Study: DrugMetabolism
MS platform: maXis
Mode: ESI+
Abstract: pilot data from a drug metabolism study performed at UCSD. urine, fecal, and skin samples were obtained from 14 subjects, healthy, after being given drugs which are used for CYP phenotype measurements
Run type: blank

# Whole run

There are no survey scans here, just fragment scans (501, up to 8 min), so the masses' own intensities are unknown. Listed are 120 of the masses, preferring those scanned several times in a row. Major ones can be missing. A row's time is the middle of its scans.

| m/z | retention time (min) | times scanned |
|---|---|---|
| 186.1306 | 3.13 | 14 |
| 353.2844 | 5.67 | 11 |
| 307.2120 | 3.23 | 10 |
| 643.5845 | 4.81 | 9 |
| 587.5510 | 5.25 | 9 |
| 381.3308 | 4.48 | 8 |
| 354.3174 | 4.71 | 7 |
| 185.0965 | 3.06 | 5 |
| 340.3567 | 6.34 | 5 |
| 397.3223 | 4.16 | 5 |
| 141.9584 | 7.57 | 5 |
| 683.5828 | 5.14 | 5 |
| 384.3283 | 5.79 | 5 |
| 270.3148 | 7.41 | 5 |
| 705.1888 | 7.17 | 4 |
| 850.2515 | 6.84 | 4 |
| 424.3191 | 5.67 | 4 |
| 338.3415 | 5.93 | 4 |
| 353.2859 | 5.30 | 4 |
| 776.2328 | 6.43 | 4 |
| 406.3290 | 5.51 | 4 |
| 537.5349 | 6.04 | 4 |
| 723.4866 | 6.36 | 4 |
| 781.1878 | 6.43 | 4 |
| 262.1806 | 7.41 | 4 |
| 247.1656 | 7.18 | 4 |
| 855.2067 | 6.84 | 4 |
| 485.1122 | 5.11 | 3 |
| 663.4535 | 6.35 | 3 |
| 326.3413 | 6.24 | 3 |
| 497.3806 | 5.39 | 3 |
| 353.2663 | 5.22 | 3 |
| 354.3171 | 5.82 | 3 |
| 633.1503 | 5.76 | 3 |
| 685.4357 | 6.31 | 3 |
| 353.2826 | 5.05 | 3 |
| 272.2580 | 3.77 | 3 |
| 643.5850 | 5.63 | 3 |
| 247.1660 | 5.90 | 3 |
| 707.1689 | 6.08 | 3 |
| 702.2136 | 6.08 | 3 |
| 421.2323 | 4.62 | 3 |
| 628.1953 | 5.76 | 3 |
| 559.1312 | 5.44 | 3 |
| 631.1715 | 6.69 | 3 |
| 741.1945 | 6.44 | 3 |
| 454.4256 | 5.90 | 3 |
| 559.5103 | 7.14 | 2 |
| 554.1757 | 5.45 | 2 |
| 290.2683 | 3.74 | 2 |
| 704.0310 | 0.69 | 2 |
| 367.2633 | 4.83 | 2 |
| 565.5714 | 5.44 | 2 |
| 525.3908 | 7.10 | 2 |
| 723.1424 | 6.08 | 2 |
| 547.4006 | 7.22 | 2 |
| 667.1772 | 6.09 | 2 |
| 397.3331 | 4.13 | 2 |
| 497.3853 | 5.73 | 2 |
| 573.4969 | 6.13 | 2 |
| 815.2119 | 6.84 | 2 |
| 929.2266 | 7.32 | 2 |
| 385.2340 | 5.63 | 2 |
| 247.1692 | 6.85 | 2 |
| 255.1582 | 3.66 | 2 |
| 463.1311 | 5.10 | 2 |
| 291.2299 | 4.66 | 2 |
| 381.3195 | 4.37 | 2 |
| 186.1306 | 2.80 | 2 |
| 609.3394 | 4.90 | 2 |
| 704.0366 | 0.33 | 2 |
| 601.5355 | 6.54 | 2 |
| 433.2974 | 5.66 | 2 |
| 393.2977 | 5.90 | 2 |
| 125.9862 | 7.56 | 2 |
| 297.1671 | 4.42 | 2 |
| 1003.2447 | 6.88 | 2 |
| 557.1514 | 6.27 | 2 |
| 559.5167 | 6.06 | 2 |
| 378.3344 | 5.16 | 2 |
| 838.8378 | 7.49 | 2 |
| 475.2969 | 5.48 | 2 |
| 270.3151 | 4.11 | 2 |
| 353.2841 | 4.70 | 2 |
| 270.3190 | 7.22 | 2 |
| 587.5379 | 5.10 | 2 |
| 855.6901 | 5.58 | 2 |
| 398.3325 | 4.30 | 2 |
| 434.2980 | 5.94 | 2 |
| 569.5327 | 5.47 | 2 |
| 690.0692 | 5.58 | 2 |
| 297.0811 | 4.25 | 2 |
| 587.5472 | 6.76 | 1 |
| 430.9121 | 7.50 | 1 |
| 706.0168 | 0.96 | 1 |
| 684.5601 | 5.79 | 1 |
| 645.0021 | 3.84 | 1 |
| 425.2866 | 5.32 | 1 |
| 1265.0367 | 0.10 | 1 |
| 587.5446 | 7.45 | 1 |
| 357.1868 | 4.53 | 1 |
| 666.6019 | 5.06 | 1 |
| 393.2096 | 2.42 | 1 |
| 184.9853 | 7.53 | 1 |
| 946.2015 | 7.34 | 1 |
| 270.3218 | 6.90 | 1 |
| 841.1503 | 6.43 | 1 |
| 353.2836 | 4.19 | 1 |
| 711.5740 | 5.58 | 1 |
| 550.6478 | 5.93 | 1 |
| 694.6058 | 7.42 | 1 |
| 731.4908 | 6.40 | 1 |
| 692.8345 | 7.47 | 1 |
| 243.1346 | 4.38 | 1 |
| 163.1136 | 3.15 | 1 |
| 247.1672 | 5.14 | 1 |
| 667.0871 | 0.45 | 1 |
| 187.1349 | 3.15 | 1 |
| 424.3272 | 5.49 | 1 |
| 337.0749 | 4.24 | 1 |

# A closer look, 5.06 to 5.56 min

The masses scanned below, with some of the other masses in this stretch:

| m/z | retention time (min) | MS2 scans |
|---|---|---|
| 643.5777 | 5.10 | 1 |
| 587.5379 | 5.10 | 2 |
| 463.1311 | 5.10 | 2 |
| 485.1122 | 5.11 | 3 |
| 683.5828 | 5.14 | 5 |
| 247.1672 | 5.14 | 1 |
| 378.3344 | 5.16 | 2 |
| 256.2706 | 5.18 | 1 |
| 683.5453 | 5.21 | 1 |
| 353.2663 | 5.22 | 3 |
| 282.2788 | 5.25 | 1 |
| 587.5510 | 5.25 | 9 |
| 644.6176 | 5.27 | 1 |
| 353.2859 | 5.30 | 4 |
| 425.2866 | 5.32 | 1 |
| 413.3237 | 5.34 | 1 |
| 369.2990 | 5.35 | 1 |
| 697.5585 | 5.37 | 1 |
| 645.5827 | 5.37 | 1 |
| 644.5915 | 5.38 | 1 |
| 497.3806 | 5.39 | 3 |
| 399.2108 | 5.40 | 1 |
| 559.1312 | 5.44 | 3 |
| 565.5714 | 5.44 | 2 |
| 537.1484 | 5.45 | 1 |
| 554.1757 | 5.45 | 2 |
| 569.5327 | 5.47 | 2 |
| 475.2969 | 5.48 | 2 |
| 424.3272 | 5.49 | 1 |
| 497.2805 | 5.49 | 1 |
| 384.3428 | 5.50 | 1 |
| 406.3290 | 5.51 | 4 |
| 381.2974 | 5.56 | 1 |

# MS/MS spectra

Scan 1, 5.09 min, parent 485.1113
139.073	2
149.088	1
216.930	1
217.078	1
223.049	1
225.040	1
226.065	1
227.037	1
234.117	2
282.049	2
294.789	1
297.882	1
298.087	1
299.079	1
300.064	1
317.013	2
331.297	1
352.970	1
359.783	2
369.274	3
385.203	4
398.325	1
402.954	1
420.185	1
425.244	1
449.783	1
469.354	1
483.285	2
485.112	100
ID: Composition C23H21F3N2NaO3S+; not identified further. This ion alone may not settle the call.

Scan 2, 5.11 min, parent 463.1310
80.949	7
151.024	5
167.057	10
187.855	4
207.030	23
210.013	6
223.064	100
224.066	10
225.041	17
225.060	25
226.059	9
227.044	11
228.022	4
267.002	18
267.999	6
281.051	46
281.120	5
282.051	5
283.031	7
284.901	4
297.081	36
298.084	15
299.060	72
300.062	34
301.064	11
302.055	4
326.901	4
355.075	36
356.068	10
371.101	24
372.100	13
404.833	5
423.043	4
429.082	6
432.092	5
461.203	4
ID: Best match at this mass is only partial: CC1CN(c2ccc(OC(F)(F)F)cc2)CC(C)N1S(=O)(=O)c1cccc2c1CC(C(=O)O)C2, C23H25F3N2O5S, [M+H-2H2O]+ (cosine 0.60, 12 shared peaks).

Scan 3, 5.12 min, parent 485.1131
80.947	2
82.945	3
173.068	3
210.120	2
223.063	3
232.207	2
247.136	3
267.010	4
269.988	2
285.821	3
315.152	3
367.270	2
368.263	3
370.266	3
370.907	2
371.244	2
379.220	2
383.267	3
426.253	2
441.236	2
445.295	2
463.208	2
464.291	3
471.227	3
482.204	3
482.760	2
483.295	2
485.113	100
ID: Tentative composition C23H21F3N2NaO3S+. This ion alone may not settle the call.

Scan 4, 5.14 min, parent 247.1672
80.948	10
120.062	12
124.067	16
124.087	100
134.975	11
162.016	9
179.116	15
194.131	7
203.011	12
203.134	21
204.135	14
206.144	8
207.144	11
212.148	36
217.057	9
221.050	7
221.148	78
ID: Tentative composition C12H19N6+. This scan alone may not settle the call. Confidence 0.83.
Peak assignments:
  221.148 C10H17N6+ loss of C2H2
  124.087 C6H10N3+

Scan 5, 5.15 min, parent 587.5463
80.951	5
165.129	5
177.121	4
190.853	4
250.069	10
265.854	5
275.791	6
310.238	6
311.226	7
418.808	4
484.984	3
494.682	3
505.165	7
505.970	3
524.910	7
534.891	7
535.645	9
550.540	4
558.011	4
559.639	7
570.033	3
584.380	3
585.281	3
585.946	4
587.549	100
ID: Tentative composition C36H72N2NaO2+. This ion alone may not settle the call.

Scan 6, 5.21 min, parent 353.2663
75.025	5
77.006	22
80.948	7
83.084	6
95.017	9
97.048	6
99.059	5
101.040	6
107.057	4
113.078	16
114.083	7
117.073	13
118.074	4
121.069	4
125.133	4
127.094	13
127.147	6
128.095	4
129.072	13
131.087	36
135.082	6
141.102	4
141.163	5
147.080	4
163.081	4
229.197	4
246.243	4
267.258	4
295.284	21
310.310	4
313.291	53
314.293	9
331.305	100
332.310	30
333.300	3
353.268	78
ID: Composition C19H38NaO4+; not identified further. This ion alone may not settle the call. Much of the strong signal is not assigned to this ion.

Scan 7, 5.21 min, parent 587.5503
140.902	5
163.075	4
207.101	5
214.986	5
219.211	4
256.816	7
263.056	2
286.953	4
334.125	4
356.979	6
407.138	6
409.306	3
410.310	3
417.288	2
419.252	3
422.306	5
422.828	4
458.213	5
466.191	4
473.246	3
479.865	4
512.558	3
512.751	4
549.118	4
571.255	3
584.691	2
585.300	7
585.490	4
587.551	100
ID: Tentative composition C36H72N2NaO2+. This ion alone may not settle the call.

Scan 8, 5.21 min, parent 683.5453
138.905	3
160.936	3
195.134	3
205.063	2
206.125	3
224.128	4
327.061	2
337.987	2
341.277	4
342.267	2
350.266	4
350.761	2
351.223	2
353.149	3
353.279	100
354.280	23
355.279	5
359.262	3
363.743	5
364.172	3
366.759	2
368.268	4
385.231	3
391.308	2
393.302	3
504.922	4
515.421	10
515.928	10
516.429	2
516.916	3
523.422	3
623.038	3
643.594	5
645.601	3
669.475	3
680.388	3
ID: Composition C38H76NaO8+; not identified further. This scan alone may not settle the call. Confidence 0.93.

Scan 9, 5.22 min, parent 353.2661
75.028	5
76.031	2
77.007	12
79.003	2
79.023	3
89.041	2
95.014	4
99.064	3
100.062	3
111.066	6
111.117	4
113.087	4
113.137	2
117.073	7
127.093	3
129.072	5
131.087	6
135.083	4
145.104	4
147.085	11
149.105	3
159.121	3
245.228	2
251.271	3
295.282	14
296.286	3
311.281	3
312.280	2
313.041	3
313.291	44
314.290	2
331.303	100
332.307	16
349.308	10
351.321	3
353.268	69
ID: Tentative composition C19H38NaO4+. This ion alone may not settle the call. Much of the strong signal is not assigned to this ion.

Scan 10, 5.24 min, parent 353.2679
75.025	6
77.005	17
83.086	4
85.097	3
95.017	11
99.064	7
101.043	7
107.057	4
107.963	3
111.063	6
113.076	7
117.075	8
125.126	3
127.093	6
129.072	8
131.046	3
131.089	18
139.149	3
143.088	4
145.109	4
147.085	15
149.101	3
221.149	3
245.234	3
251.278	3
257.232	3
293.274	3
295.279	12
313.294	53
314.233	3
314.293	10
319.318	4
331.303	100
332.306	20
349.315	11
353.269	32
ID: Tentative composition C19H38NaO4+. This ion alone may not settle the call. Much of the strong signal is not assigned to this ion.

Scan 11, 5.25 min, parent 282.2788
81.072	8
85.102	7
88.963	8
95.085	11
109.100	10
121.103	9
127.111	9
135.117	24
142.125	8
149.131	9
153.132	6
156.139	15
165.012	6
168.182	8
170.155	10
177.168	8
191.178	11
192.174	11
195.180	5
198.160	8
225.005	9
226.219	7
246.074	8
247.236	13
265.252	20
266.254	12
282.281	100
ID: C18H36NO+; most likely C18H35NO as [M+H]+. No structure assigned.

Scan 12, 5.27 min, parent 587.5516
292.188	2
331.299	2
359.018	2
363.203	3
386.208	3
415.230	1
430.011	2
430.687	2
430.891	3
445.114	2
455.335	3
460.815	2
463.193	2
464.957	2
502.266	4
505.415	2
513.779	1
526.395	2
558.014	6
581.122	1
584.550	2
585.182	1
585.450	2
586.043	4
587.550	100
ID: Composition C36H72N2NaO2+; not identified further. This ion alone may not settle the call.

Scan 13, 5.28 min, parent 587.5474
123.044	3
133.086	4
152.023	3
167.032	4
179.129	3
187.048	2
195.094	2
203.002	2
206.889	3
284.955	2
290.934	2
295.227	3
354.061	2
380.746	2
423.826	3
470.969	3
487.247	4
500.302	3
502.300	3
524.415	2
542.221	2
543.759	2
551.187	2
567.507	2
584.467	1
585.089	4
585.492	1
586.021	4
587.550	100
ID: Tentative composition C36H72N2NaO2+. This ion alone may not settle the call.

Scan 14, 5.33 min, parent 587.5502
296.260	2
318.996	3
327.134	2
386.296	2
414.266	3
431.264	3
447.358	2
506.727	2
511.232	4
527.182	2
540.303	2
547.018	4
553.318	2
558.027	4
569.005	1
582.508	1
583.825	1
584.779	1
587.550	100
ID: Tentative composition C36H72N2NaO2+. This ion alone may not settle the call.

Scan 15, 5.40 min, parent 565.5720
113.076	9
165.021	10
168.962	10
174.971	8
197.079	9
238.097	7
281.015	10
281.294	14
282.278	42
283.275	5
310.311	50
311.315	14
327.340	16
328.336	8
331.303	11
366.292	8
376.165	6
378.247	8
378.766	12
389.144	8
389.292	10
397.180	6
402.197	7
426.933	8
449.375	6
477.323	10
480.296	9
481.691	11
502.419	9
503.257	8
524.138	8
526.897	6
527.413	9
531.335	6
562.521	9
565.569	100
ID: Composition C36H73N2O2+; not identified further. This scan alone may not settle the call.

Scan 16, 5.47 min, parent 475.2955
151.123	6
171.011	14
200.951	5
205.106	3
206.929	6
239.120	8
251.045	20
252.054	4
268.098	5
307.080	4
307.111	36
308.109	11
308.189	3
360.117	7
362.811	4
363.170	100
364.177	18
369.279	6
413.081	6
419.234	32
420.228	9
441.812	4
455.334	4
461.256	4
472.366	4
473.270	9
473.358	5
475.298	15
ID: Tentatively bis(2,4-ditert-butylphenyl) hydrogen phosphate, CC(C)(C)c1ccc(OP(=O)(O)Oc2ccc(C(C)(C)C)cc2C(C)(C)C)c(C(C)(C)C)c1 (C28H43O4P, [M+H]+). Confidence 0.54. Likely class: Organic phosphoric acids and derivatives.
Peak assignments:
  475.298 C28H44O4P+ (precursor)
  419.234 C24H36O4P+ loss of C4H8
  363.170 C20H28O4P+
  307.111 C16H20O4P+
  251.045 C12H12O4P+
Chance of each structure for C28H43O4P [M+H]+:
  0.54 bis(2,4-ditert-butylphenyl) hydrogen phosphate, CC(C)(C)c1ccc(OP(=O)(O)Oc2ccc(C(C)(C)C)cc2C(C)(C)C)c(C(C)(C)C)c1
  0.46 something else

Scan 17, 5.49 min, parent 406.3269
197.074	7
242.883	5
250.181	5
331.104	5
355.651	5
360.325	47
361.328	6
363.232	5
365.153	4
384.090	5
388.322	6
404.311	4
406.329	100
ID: Tentative composition C25H44NO3+. This scan alone may not settle the call. Confidence 0.69.
Peak assignments:
  406.329 C25H44NO3+ (precursor)
  388.322 C25H42NO2+ loss of H2O
  360.325 C24H42NO+ loss of CH2O2
  250.181 C15H24NO2+

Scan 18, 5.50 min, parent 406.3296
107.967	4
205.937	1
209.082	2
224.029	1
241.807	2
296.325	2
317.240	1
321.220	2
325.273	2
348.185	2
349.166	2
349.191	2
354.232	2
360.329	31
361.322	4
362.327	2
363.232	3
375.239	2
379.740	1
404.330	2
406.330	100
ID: Tentative composition C25H44NO3+. This scan alone may not settle the call.

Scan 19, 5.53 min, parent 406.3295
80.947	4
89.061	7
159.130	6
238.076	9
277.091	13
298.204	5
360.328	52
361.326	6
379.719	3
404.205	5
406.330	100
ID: Tentative composition C25H44NO3+. This scan alone may not settle the call. Confidence 0.81.
Peak assignments:
  406.330 C25H44NO3+ (precursor)
  360.328 C24H42NO+ loss of CH2O2

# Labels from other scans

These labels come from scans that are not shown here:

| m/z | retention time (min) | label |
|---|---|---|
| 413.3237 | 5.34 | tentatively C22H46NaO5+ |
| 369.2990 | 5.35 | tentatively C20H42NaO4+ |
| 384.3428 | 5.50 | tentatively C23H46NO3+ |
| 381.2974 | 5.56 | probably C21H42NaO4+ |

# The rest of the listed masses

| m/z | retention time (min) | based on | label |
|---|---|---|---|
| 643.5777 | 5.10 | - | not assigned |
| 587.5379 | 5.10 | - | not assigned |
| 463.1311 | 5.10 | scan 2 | not assigned |
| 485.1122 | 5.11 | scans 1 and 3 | probably C23H21F3N2NaO3S+ |
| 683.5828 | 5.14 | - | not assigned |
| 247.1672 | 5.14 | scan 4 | tentatively C12H19N6+ |
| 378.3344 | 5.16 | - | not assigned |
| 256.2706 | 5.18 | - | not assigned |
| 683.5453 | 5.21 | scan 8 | probably C38H76NaO8+ |
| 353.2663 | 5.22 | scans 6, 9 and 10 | probably C19H38NaO4+ (the spectrum may be mixed) |
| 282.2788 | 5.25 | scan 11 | probably C18H35NO [M+H]+ |
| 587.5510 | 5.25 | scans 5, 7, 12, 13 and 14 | tentatively C36H72N2NaO2+ |
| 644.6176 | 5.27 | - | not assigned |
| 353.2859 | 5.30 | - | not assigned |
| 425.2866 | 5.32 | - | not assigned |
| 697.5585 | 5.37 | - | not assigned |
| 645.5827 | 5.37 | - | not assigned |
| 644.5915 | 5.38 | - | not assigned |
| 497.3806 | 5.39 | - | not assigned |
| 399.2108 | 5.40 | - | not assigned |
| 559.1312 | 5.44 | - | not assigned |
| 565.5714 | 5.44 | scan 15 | probably C36H73N2O2+ |
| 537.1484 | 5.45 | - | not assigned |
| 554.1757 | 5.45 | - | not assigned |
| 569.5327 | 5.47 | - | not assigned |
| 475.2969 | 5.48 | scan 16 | tentatively bis(2,4-ditert-butylphenyl) hydrogen phosphate, C28H43O4P [M+H]+, usually a lab contaminant |
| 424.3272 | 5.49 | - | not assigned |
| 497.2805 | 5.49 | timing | probably [M+Na]+ of the molecule that gives 475.2969 (C28H43O4P), usually a lab contaminant |
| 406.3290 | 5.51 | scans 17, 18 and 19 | tentatively C25H44NO3+ |

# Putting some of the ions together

- At 5.48 min, 2 masses probably come from one molecule, tentatively bis(2,4-ditert-butylphenyl) hydrogen phosphate (C28H43O4P), usually a lab contaminant: 475.2969 [M+H]+ and 497.2805 [M+Na]+.